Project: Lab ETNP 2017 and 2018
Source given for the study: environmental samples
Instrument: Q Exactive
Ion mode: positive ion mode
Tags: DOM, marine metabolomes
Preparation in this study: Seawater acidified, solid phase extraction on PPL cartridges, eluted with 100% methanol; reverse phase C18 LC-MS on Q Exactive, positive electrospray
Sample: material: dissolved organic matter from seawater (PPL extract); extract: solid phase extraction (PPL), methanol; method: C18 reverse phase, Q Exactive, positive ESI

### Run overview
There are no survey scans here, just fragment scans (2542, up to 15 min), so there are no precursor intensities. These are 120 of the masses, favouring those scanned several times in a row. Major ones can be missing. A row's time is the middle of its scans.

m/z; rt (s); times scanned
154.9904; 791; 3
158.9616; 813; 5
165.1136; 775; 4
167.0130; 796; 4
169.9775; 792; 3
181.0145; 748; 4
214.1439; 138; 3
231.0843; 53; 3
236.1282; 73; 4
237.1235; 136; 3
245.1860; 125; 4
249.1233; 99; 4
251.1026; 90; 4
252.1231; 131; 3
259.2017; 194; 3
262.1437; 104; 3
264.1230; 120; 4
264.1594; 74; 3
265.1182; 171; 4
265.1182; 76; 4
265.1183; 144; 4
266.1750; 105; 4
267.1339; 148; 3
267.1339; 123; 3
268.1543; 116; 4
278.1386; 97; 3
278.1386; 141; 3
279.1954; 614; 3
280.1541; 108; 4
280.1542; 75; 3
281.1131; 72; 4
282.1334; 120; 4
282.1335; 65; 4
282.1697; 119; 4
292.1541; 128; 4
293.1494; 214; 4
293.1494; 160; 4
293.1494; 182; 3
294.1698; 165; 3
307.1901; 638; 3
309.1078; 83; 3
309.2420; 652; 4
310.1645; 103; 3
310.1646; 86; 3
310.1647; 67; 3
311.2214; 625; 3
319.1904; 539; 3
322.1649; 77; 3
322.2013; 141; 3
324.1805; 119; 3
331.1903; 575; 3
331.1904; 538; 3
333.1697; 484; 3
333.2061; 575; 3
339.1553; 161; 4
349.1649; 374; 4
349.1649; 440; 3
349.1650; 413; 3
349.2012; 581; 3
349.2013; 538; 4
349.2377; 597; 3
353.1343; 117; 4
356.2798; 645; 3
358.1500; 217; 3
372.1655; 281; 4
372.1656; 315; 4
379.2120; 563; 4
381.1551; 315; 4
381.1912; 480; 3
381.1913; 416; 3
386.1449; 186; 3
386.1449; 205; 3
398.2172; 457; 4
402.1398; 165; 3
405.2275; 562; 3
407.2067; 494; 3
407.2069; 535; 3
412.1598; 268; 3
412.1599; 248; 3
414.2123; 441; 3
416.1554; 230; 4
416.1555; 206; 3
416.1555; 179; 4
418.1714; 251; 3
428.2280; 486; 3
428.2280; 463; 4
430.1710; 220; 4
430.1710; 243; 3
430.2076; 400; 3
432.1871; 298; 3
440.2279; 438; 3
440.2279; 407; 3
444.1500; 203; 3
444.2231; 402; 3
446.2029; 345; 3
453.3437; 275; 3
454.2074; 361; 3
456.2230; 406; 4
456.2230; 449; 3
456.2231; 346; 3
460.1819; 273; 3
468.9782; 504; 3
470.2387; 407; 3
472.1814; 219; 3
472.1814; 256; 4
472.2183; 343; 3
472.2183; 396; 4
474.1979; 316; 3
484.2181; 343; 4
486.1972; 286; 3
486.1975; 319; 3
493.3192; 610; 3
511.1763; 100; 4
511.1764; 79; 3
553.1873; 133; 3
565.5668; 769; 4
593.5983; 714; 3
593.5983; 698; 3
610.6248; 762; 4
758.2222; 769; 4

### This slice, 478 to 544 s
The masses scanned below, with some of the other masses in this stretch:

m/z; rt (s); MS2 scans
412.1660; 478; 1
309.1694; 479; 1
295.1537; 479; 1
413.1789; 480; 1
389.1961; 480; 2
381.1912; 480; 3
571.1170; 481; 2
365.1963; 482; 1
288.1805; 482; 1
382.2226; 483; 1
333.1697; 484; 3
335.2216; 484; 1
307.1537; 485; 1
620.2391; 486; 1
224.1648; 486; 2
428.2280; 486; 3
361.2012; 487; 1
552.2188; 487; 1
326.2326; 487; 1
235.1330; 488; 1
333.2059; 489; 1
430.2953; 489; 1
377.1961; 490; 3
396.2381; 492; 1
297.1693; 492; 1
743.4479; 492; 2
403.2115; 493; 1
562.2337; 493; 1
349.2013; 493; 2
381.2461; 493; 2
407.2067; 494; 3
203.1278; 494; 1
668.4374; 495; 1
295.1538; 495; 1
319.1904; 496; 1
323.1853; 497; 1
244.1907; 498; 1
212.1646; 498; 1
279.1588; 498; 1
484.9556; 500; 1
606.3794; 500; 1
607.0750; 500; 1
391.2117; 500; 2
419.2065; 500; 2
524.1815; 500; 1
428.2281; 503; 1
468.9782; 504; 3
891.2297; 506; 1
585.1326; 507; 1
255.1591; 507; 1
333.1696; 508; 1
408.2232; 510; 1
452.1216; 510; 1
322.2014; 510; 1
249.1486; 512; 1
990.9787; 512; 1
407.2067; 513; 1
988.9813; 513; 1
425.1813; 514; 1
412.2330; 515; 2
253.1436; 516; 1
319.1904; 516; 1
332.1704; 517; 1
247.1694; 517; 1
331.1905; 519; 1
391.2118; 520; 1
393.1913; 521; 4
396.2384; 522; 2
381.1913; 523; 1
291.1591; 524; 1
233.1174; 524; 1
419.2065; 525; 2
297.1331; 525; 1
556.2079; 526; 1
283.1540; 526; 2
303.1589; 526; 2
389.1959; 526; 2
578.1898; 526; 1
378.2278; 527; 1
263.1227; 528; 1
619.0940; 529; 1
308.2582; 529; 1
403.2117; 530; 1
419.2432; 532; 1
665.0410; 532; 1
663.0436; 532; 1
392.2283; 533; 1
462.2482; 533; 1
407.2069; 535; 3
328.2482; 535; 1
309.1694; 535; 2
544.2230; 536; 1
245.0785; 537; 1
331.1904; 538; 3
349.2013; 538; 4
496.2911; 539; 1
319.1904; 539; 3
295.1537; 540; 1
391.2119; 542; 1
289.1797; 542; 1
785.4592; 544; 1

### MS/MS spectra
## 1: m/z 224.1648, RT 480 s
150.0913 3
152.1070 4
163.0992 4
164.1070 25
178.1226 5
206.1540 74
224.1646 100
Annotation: The ion is C13H22NO2+.
Peaks:
m/z 224.1646 C13H22NO2+ (precursor)
m/z 206.1540 C13H20NO+ (loss of H2O)
m/z 178.1226 C11H16NO+ (loss of C2H6O)
m/z 164.1070 C10H14NO+ (loss of C3H8O)
m/z 152.1070 C9H14NO+ (loss of C4H8O)
m/z 150.0913 C9H12NO+ (loss of C4H10O)

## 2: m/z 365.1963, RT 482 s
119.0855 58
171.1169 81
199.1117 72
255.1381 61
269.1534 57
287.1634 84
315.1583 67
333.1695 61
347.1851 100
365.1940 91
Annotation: The ion is C20H29O6+.
Peaks:
m/z 365.1940 C20H29O6+ (precursor)
m/z 347.1851 C20H27O5+ (loss of H2O)
m/z 333.1695 C19H25O5+ (loss of CH4O)
m/z 315.1583 C19H23O4+
m/z 287.1634 C18H23O3+ (loss of C2H6O3)
m/z 269.1534 C18H21O2+
m/z 255.1381 C17H19O2+
m/z 199.1117 C14H15O+
m/z 171.1169 C13H15+
m/z 119.0855 C9H11+

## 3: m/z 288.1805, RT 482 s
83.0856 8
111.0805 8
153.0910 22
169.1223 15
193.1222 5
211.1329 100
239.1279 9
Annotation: The ion is C14H26NO5+.
Peaks:
m/z 239.1279 C13H19O4+
m/z 211.1329 C12H19O3+ (loss of C2H7NO2)
m/z 193.1222 C12H17O2+
m/z 169.1223 C10H17O2+
m/z 153.0910 C9H13O2+
m/z 111.0805 C7H11O+
m/z 83.0856 C6H11+

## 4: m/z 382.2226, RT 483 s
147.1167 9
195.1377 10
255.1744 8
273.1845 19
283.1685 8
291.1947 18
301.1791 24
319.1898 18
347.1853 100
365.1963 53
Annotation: C20H32NO6+; most likely C20H28O6 as [M+NH4]+. No structure assigned.
Peaks:
m/z 365.1963 C20H29O6+ (loss of NH3)
m/z 347.1853 C20H27O5+ (loss of H2O + NH3)
m/z 319.1898 C19H27O4+ (loss of CH5NO2)
m/z 301.1791 C19H25O3+
m/z 291.1947 C18H27O3+ (loss of C2H5NO3)
m/z 283.1685 C19H23O2+
m/z 273.1845 C18H25O2+
m/z 255.1744 C18H23O+
m/z 195.1377 C12H19O2+
m/z 147.1167 C11H15+

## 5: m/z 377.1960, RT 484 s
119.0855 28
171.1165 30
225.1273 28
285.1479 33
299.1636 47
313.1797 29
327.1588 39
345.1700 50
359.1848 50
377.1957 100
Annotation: C21H29O6+; most likely C21H28O6 as [M+H]+. No structure assigned. Likely class: Prenol lipids.
Peaks:
m/z 377.1957 C21H29O6+ (precursor)
m/z 359.1848 C21H27O5+ (loss of H2O)
m/z 345.1700 C20H25O5+ (loss of CH4O)
m/z 327.1588 C20H23O4+
m/z 313.1797 C20H25O3+ (loss of CH2O2 + H2O)
m/z 299.1636 C19H23O3+ (loss of C2H6O3)
m/z 285.1479 C18H21O3+ (loss of C3H8O3)
m/z 225.1273 C16H17O+
m/z 171.1165 C13H15+
m/z 119.0855 C9H11+

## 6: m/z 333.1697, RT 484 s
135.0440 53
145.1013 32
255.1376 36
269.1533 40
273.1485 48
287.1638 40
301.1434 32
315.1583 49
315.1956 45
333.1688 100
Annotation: The ion is C19H25O5+.
Peaks:
m/z 333.1688 C19H25O5+ (precursor)
m/z 315.1583 C19H23O4+ (loss of H2O)
m/z 301.1434 C18H21O4+ (loss of CH4O)
m/z 287.1638 C18H23O3+ (loss of CH2O2)
m/z 273.1485 C17H21O3+ (loss of C2H4O2)
m/z 269.1533 C18H21O2+ (loss of CH2O2 + H2O)
m/z 255.1376 C17H19O2+ (loss of C2H6O3)
m/z 145.1013 C11H13+
m/z 135.0440 C8H7O2+

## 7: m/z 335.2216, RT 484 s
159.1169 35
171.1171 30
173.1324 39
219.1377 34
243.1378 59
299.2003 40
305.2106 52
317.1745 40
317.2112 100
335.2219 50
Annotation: The ion is C20H31O4+.
Peaks:
m/z 335.2219 C20H31O4+ (precursor)
m/z 317.2112 C20H29O3+ (loss of H2O)
m/z 305.2106 C19H29O3+ (loss of CH2O)
m/z 299.2003 C20H27O2+ (loss of 2 H2O)
m/z 219.1377 C14H19O2+
m/z 173.1324 C13H17+
m/z 171.1171 C13H15+
m/z 159.1169 C12H15+

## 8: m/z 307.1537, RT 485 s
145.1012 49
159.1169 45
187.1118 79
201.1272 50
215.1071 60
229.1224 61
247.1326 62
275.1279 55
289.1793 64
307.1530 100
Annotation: The ion is C17H23O5+.
Peaks:
m/z 307.1530 C17H23O5+ (precursor)
m/z 275.1279 C16H19O4+ (loss of CH4O)
m/z 247.1326 C15H19O3+ (loss of C2H4O2)
m/z 229.1224 C15H17O2+ (loss of C2H6O3)
m/z 215.1071 C14H15O2+ (loss of C3H8O3)
m/z 201.1272 C14H17O+
m/z 187.1118 C13H15O+
m/z 159.1169 C12H15+
m/z 145.1012 C11H13+

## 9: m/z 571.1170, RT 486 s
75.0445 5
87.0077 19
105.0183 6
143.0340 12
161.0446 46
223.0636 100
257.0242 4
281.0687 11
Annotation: Likely siloxane background ion. A better scan would help confirm this.

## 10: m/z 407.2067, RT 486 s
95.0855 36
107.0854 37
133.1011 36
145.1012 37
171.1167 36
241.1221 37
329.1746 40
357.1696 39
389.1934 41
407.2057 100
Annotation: C22H31O7+; most likely C22H30O7 as [M+H]+. No structure assigned. Likely class: Prenol lipids.
Peaks:
m/z 407.2057 C22H31O7+ (precursor)
m/z 357.1696 C21H25O5+
m/z 329.1746 C20H25O4+ (loss of C2H6O3)
m/z 241.1221 C16H17O2+
m/z 171.1167 C13H15+
m/z 145.1012 C11H13+
m/z 133.1011 C10H13+
m/z 107.0854 C8H11+
m/z 95.0855 C7H11+

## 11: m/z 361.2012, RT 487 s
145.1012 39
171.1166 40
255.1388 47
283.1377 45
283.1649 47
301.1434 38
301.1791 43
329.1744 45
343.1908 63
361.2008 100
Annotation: The ion is C21H29O5+.
Peaks:
m/z 361.2008 C21H29O5+ (precursor)
m/z 343.1908 C21H27O4+ (loss of H2O)
m/z 329.1744 C20H25O4+ (loss of CH4O)
m/z 301.1791 C19H25O3+ (loss of C2H4O2)
m/z 301.1434 C18H21O4+ (loss of C3H8O)
m/z 255.1388 C17H19O2+
m/z 171.1166 C13H15+
m/z 145.1012 C11H13+

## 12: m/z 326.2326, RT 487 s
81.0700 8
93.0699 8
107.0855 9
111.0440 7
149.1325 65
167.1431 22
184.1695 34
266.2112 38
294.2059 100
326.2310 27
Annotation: The ion is C18H32NO4+.
Peaks:
m/z 326.2310 C18H32NO4+ (precursor)
m/z 294.2059 C17H28NO3+ (loss of CH4O)
m/z 266.2112 C16H28NO2+ (loss of C2H4O2)
m/z 184.1695 C11H22NO+
m/z 167.1431 C11H19O+
m/z 149.1325 C11H17+
m/z 111.0440 C6H7O2+
m/z 107.0855 C8H11+
m/z 93.0699 C7H9+
m/z 81.0700 C6H9+

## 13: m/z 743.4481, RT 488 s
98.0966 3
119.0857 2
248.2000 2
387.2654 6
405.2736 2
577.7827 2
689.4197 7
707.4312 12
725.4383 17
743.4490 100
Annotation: Precursor loses H2O to 725.4383. Low-mass fragments fit 119.0857 C9H11+, 98.0966 C6H12N+.

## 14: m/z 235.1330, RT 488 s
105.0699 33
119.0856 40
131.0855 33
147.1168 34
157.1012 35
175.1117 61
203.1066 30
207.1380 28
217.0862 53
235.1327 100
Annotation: The ion is C14H19O3+.
Peaks:
m/z 235.1327 C14H19O3+ (precursor)
m/z 207.1380 C13H19O2+ (loss of CO)
m/z 203.1066 C13H15O2+ (loss of CH4O)
m/z 175.1117 C12H15O+ (loss of C2H4O2)
m/z 157.1012 C12H13+ (loss of C2H6O3)
m/z 147.1168 C11H15+ (loss of C3H4O3)
m/z 131.0855 C10H11+
m/z 119.0856 C9H11+
m/z 105.0699 C8H9+

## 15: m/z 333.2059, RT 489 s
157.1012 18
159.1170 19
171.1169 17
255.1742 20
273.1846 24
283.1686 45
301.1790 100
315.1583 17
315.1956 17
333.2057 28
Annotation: The ion is C20H29O4+.
Peaks:
m/z 333.2057 C20H29O4+ (precursor)
m/z 315.1956 C20H27O3+ (loss of H2O)
m/z 301.1790 C19H25O3+ (loss of CH4O)
m/z 283.1686 C19H23O2+
m/z 273.1846 C18H25O2+ (loss of C2H4O2)
m/z 255.1742 C18H23O+ (loss of C2H6O3)
m/z 171.1169 C13H15+
m/z 159.1170 C12H15+
m/z 157.1012 C12H13+

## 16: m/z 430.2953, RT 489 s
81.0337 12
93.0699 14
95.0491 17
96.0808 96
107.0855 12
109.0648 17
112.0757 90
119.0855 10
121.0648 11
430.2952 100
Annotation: The ion is C26H40NO4+.
Peaks:
m/z 430.2952 C26H40NO4+ (precursor)
m/z 121.0648 C8H9O+
m/z 119.0855 C9H11+
m/z 112.0757 C6H10NO+
m/z 109.0648 C7H9O+
m/z 107.0855 C8H11+
m/z 96.0808 C6H10N+
m/z 95.0491 C6H7O+
m/z 93.0699 C7H9+
m/z 81.0337 C5H5O+

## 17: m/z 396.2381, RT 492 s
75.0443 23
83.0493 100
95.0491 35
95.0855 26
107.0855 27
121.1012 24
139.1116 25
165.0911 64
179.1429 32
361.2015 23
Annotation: The ion is C21H34NO6+.
Peaks:
m/z 361.2015 C21H29O5+ (loss of H2O + NH3)
m/z 179.1429 C12H19O+
m/z 165.0911 C10H13O2+
m/z 139.1116 C9H15O+
m/z 121.1012 C9H13+
m/z 107.0855 C8H11+
m/z 95.0855 C7H11+
m/z 95.0491 C6H7O+
m/z 83.0493 C5H7O+
m/z 75.0443 C3H7O2+

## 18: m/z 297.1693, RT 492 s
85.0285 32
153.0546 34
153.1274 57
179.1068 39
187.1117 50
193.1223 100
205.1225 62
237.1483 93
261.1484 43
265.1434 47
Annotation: The ion is C16H25O5+.
Peaks:
m/z 265.1434 C15H21O4+ (loss of CH4O)
m/z 261.1484 C16H21O3+ (loss of 2 H2O)
m/z 237.1483 C14H21O3+ (loss of C2H4O2)
m/z 205.1225 C13H17O2+ (loss of C3H8O3)
m/z 193.1223 C12H17O2+
m/z 187.1117 C13H15O+
m/z 179.1068 C11H15O2+
m/z 153.1274 C10H17O+
m/z 153.0546 C8H9O3+
m/z 85.0285 C4H5O2+

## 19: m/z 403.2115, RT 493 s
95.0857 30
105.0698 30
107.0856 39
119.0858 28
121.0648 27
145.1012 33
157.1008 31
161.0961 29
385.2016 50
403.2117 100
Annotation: The ion is C23H31O6+.
Peaks:
m/z 403.2117 C23H31O6+ (precursor)
m/z 385.2016 C23H29O5+ (loss of H2O)
m/z 161.0961 C11H13O+
m/z 157.1008 C12H13+
m/z 145.1012 C11H13+
m/z 121.0648 C8H9O+
m/z 119.0858 C9H11+
m/z 107.0856 C8H11+
m/z 105.0698 C8H9+
m/z 95.0857 C7H11+

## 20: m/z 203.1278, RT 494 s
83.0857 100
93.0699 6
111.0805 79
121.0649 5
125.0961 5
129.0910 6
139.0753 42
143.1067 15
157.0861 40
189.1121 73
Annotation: C10H19O4+; most likely C10H18O4 as [M+H]+. No structure assigned. Likely class: Fatty Acyls.
Structure candidates for C10H18O4 [M+H]+, most likely first:
8-ethoxy-8-oxooctanoic acid, CCOC(=O)CCCCCCC(=O)O (18%)
Dimethyl suberate, COC(=O)CCCCCCC(=O)OC (13%)
Sebacic acid, O=C(O)CCCCCCCCC(=O)O (9%)
COC(=O)CCCCCCCC(=O)O (8%)
other (52%)
Peaks:
m/z 189.1121 C9H17O4+ (loss of CH2)
m/z 157.0861 C8H13O3+ (loss of C2H6O)
m/z 143.1067 C8H15O2+ (loss of C2H4O2)
m/z 139.0753 C8H11O2+
m/z 129.0910 C7H13O2+ (loss of C3H6O2)
m/z 125.0961 C8H13O+ (loss of C2H6O3)
m/z 121.0649 C8H9O+
m/z 111.0805 C7H11O+ (loss of C3H8O3)
m/z 93.0699 C7H9+
m/z 83.0857 C6H11+

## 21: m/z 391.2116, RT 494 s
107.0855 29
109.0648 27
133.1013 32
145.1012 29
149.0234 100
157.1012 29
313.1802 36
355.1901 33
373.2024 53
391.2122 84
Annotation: The ion is C22H31O6+.
Peaks:
m/z 391.2122 C22H31O6+ (precursor)
m/z 373.2024 C22H29O5+ (loss of H2O)
m/z 355.1901 C22H27O4+ (loss of 2 H2O)
m/z 313.1802 C20H25O3+ (loss of C2H6O3)
m/z 157.1012 C12H13+
m/z 149.0234 C8H5O3+
m/z 145.1012 C11H13+
m/z 133.1013 C10H13+
m/z 109.0648 C7H9O+
m/z 107.0855 C8H11+

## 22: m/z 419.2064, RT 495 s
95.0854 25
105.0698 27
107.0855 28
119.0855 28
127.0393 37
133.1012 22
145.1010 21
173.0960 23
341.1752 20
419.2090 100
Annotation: The ion is C23H31O7+.
Peaks:
m/z 419.2090 C23H31O7+ (precursor)
m/z 341.1752 C21H25O4+ (loss of C2H6O3)
m/z 173.0960 C12H13O+
m/z 145.1010 C11H13+
m/z 133.1012 C10H13+
m/z 127.0393 C6H7O3+
m/z 119.0855 C9H11+
m/z 107.0855 C8H11+
m/z 105.0698 C8H9+
m/z 95.0854 C7H11+

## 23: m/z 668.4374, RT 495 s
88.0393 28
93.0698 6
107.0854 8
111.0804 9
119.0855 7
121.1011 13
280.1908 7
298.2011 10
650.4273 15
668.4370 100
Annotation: The ion is C36H62NO10+.
Peaks:
m/z 668.4370 C36H62NO10+ (precursor)
m/z 650.4273 C36H60NO9+ (loss of H2O)
m/z 298.2011 C16H28NO4+
m/z 280.1908 C16H26NO3+
m/z 121.1011 C9H13+
m/z 119.0855 C9H11+
m/z 111.0804 C7H11O+
m/z 107.0854 C8H11+
m/z 93.0698 C7H9+
m/z 88.0393 C3H6NO2+

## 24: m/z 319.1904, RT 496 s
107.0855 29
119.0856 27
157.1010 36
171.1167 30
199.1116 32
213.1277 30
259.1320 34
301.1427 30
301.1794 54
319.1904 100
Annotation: The ion is C19H27O4+.
Peaks:
m/z 319.1904 C19H27O4+ (precursor)
m/z 301.1794 C19H25O3+ (loss of H2O)
m/z 259.1320 C16H19O3+ (loss of C3H8O)
m/z 213.1277 C15H17O+
m/z 199.1116 C14H15O+
m/z 171.1167 C13H15+
m/z 157.1010 C12H13+
m/z 119.0856 C9H11+
m/z 107.0855 C8H11+

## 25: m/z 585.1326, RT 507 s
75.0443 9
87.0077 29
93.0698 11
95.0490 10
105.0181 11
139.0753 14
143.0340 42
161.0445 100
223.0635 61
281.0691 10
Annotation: Low-mass fragments fit 161.0445 C6H9O5+, 143.0340 C6H7O4+, 105.0181 C3H5O4+, 95.0490 C6H7O+, 93.0698 C7H9+, 87.0077 C3H3O3+, 75.0443 C3H7O2+. Formula candidates: C20H30N2O16P+, score 0.18.

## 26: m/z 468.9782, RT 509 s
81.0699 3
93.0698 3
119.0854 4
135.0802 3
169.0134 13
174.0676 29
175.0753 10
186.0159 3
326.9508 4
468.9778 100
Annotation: Low-mass fragments fit 135.0802 C9H11O+, 119.0854 C9H11+, 93.0698 C7H9+, 81.0699 C6H9+.

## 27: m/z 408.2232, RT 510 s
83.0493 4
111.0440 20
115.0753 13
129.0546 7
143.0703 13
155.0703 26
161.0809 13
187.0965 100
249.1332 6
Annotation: C18H34NO9+; most likely C18H30O9 as [M+NH4]+. No structure assigned. Likely class: Carboxylic acids and derivatives.
Structure candidates for C18H30O9 [M+NH4]+, most likely first:
COC(=O)CCCCC(=O)OCCOCCOC(=O)CCCCC(=O)OC (in silico) (16%)
CCCC(C(=O)OC)C(=O)OCCOCCOC(=O)C(CCC)C(=O)OC (5%)
COC(=O)C(C(=O)OCCOCCOC(=O)C(C(=O)OC)C(C)C)C(C)C (5%)
other (74%)
Peaks:
m/z 249.1332 C11H21O6+
m/z 187.0965 C9H15O4+
m/z 161.0809 C7H13O4+
m/z 155.0703 C8H11O3+
m/z 143.0703 C7H11O3+
m/z 129.0546 C6H9O3+
m/z 115.0753 C6H11O2+
m/z 111.0440 C6H7O2+
m/z 83.0493 C5H7O+

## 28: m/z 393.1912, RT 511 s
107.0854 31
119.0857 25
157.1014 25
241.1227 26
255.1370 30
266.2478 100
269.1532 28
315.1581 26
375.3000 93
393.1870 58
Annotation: C21H29O7+; most likely C21H28O7 as [M+H]+. No structure assigned. A better scan would help confirm this.
Peaks:
m/z 393.1870 C21H29O7+ (precursor)
m/z 315.1581 C19H23O4+ (loss of C2H6O3)
m/z 269.1532 C18H21O2+
m/z 255.1370 C17H19O2+
m/z 241.1227 C16H17O2+
m/z 157.1014 C12H13+
m/z 119.0857 C9H11+
m/z 107.0854 C8H11+

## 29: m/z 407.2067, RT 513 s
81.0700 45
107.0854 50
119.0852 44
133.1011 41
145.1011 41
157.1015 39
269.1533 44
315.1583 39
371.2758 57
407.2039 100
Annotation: C22H31O7+; most likely C22H30O7 as [M+H]+. No structure assigned. Likely class: Prenol lipids.
Peaks:
m/z 407.2039 C22H31O7+ (precursor)
m/z 315.1583 C19H23O4+ (loss of C3H8O3)
m/z 269.1533 C18H21O2+
m/z 157.1015 C12H13+
m/z 145.1011 C11H13+
m/z 133.1011 C10H13+
m/z 119.0852 C9H11+
m/z 107.0854 C8H11+
m/z 81.0700 C6H9+

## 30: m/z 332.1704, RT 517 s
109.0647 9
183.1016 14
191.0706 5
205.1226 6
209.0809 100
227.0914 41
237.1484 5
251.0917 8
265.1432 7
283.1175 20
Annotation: Ion formula probably C15H26NO7+. Some main peaks are unassigned, so the spectrum may be mixed.

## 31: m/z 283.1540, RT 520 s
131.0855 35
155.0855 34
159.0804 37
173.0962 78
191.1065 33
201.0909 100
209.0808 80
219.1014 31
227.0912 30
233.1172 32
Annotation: C15H23O5+; most likely C15H22O5 as [M+H]+. No structure assigned.
Peaks:
m/z 233.1172 C14H17O3+
m/z 227.0912 C11H15O5+ (loss of C4H8)
m/z 219.1014 C13H15O3+
m/z 209.0808 C11H13O4+ (loss of C4H10O)
m/z 201.0909 C13H13O2+
m/z 191.1065 C12H15O2+ (loss of C3H8O3)
m/z 173.0962 C12H13O+
m/z 155.0855 C12H11+
m/z 131.0855 C10H11+

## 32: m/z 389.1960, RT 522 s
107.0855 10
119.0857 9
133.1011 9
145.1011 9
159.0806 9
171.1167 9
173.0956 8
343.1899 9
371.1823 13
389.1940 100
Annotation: C22H29O6+; most likely C22H28O6 as [M+H]+. No structure assigned.
Peaks:
m/z 389.1940 C22H29O6+ (precursor)
m/z 343.1899 C21H27O4+ (loss of CH2O2)
m/z 173.0956 C12H13O+
m/z 171.1167 C13H15+
m/z 159.0806 C11H11O+
m/z 145.1011 C11H13+
m/z 133.1011 C10H13+
m/z 119.0857 C9H11+
m/z 107.0855 C8H11+

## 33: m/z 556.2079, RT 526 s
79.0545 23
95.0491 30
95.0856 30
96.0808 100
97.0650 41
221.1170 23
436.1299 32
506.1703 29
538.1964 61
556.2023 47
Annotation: Ion formula probably C31H30N3O7+.
Peaks:
m/z 556.2023 C31H30N3O7+ (precursor)
m/z 538.1964 C31H28N3O6+ (loss of H2O)
m/z 506.1703 C30H24N3O5+
m/z 436.1299 C26H18N3O4+
m/z 221.1170 C13H17O3+
m/z 97.0650 C6H9O+
m/z 96.0808 C6H10N+
m/z 95.0856 C7H11+
m/z 95.0491 C6H7O+
m/z 79.0545 C6H7+

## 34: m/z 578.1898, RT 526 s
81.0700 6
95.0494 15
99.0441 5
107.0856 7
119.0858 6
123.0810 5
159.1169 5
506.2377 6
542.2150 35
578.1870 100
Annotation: Ion formula probably C31H29N3NaO7+. Another ion of the same compound would help confirm this.
Peaks:
m/z 578.1870 C31H29N3NaO7+ (precursor)
m/z 159.1169 C12H15+
m/z 123.0810 C8H11O+
m/z 119.0858 C9H11+
m/z 107.0856 C8H11+
m/z 99.0441 C5H7O2+
m/z 95.0494 C6H7O+
m/z 81.0700 C6H9+

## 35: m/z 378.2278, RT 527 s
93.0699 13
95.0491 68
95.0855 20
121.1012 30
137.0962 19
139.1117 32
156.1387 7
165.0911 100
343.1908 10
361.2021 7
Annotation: The ion is C21H32NO5+.
Peaks:
m/z 361.2021 C21H29O5+ (loss of NH3)
m/z 343.1908 C21H27O4+ (loss of H2O + NH3)
m/z 165.0911 C10H13O2+
m/z 156.1387 C9H18NO+
m/z 139.1117 C9H15O+
m/z 137.0962 C9H13O+
m/z 121.1012 C9H13+
m/z 95.0855 C7H11+
m/z 95.0491 C6H7O+
m/z 93.0699 C7H9+

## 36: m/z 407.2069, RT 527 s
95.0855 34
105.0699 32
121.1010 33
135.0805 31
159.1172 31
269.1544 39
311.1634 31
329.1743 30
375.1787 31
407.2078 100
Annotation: C22H31O7+; most likely C22H30O7 as [M+H]+. No structure assigned. A better scan would help confirm this.
Peaks:
m/z 407.2078 C22H31O7+ (precursor)
m/z 329.1743 C20H25O4+ (loss of C2H6O3)
m/z 311.1634 C20H23O3+
m/z 269.1544 C18H21O2+
m/z 159.1172 C12H15+
m/z 135.0805 C9H11O+
m/z 121.1010 C9H13+
m/z 105.0699 C8H9+
m/z 95.0855 C7H11+

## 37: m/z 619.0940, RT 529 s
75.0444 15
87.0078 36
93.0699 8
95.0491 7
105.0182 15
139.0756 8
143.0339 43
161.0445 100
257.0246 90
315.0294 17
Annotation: Low-mass fragments fit 161.0445 C6H9O5+, 143.0339 C6H7O4+, 139.0756 C8H11O2+, 105.0182 C3H5O4+, 95.0491 C6H7O+, 93.0699 C7H9+, 87.0078 C3H3O3+, 75.0444 C3H7O2+. Formula candidates: C19H29N2O17P2+, score 0.09.

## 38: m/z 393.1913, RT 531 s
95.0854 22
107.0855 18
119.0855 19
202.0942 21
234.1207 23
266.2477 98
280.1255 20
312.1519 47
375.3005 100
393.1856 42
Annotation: Ion formula probably C21H29O7+.
Peaks:
m/z 119.0855 C9H11+
m/z 107.0855 C8H11+
m/z 95.0854 C7H11+

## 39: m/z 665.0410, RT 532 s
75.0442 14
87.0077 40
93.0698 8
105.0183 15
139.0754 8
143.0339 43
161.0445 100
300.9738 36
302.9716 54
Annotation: Low-mass fragments fit 161.0445 C6H9O5+, 143.0339 C6H7O4+, 105.0183 C3H5O4+, 93.0698 C7H9+, 87.0077 C3H3O3+, 75.0442 C3H7O2+.

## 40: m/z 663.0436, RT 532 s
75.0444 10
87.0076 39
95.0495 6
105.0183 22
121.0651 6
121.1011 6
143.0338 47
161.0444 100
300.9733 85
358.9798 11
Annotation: Low-mass fragments fit 161.0444 C6H9O5+, 143.0338 C6H7O4+, 121.1011 C9H13+, 121.0651 C8H9O+, 105.0183 C3H5O4+, 95.0495 C6H7O+, 87.0076 C3H3O3+, 75.0444 C3H7O2+.

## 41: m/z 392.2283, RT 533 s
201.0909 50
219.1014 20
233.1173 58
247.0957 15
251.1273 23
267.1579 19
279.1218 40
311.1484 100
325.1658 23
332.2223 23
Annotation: C18H34NO8+; most likely C18H30O8 as [M+NH4]+. No structure assigned.
Structure candidates for C18H30O8 [M+NH4]+, most likely first:
tetramethyl decane-1,1,10,10-tetracarboxylate, COC(=O)C(CCCCCCCCC(C(=O)OC)C(=O)OC)C(=O)OC (10%)
tetramethyl decane-1,5,6,10-tetracarboxylate, COC(=O)CCCCC(C(=O)OC)C(CCCCC(=O)OC)C(=O)OC (5%)
other (85%)
Peaks:
m/z 325.1658 C17H25O6+
m/z 311.1484 C16H23O6+
m/z 279.1218 C15H19O5+
m/z 201.0909 C13H13O2+

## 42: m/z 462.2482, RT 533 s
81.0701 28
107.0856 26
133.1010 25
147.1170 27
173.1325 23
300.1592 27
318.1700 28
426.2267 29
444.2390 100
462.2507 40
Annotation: The ion is C25H36NO7+.
Peaks:
m/z 462.2507 C25H36NO7+ (precursor)
m/z 444.2390 C25H34NO6+ (loss of H2O)
m/z 426.2267 C25H32NO5+ (loss of 2 H2O)
m/z 318.1700 C18H24NO4+
m/z 300.1592 C18H22NO3+
m/z 173.1325 C13H17+
m/z 147.1170 C11H15+
m/z 133.1010 C10H13+
m/z 107.0856 C8H11+
m/z 81.0701 C6H9+

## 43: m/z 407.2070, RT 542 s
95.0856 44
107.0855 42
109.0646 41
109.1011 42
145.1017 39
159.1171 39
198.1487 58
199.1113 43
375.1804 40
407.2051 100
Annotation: C22H31O7+; most likely C22H30O7 as [M+H]+. No structure assigned.
Peaks:
m/z 407.2051 C22H31O7+ (precursor)
m/z 375.1804 C21H27O6+ (loss of CH4O)
m/z 199.1113 C14H15O+
m/z 159.1171 C12H15+
m/z 145.1017 C11H13+
m/z 109.1011 C8H13+
m/z 109.0646 C7H9O+
m/z 107.0855 C8H11+
m/z 95.0856 C7H11+

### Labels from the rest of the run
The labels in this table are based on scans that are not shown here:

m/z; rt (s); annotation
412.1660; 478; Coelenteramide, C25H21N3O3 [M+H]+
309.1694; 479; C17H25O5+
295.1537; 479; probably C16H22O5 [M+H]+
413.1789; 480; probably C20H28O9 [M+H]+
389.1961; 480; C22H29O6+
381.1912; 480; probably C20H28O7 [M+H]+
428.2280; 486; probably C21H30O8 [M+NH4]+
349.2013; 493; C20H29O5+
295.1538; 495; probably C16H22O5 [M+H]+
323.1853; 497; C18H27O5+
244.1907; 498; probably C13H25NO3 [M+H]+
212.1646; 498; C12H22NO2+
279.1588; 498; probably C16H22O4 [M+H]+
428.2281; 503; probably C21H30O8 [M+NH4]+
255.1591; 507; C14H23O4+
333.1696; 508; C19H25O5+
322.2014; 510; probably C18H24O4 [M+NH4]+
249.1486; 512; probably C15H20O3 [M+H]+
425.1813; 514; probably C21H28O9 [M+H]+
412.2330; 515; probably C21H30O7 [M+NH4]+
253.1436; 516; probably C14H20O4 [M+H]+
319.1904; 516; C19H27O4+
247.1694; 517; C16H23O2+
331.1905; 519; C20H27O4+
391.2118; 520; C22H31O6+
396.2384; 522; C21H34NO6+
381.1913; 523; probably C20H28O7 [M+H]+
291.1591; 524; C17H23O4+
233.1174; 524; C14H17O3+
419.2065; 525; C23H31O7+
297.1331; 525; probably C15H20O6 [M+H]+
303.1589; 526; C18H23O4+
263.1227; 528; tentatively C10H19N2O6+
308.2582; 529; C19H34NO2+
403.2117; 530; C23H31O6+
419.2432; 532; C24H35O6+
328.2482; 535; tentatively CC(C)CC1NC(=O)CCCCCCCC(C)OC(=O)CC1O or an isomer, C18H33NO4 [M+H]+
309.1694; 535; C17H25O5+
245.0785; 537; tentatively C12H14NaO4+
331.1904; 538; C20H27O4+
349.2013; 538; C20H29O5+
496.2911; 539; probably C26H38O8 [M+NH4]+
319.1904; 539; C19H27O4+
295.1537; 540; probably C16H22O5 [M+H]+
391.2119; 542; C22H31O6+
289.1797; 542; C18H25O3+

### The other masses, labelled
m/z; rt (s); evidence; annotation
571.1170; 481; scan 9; probably a siloxane background ion
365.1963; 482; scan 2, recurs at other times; C20H29O6+ (perhaps background, or a peak's tail)
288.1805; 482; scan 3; C14H26NO5+
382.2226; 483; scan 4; probably C20H28O6 [M+NH4]+
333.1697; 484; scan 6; C19H25O5+
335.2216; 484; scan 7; C20H31O4+
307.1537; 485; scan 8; C17H23O5+
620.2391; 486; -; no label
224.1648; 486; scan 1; C13H22NO2+
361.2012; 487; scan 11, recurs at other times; C21H29O5+ (perhaps background, or a peak's tail)
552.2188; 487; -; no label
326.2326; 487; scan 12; C18H32NO4+
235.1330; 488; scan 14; C14H19O3+
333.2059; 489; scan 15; C20H29O4+
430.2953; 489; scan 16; C26H40NO4+
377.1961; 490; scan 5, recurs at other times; probably C21H28O6 [M+H]+ (perhaps background, or a peak's tail)
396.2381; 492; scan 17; C21H34NO6+
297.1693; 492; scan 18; C16H25O5+
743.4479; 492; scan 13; no label
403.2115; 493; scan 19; C23H31O6+
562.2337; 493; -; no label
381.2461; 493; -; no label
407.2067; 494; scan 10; probably C22H30O7 [M+H]+
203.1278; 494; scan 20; probably C10H18O4 [M+H]+
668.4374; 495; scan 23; C36H62NO10+
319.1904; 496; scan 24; C19H27O4+
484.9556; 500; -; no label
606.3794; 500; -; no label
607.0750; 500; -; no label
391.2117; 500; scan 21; C22H31O6+
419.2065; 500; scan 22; C23H31O7+
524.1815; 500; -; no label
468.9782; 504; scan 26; no label
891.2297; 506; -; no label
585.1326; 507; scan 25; no label
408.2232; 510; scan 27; probably C18H30O9 [M+NH4]+
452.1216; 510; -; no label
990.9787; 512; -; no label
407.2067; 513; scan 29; probably C22H30O7 [M+H]+
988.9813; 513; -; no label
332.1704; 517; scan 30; tentatively C15H26NO7+ (the spectrum may be mixed)
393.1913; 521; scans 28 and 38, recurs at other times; probably C21H28O7 [M+H]+ (perhaps background, or a peak's tail)
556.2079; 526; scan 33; tentatively C31H30N3O7+
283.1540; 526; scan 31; probably C15H22O5 [M+H]+
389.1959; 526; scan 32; probably C22H28O6 [M+H]+
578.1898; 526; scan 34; tentatively C31H29N3NaO7+
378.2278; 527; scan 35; C21H32NO5+
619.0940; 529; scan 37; no label
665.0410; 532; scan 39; no label
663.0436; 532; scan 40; no label
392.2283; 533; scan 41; probably C18H30O8 [M+NH4]+
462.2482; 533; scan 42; C25H36NO7+
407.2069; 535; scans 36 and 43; probably C22H30O7 [M+H]+
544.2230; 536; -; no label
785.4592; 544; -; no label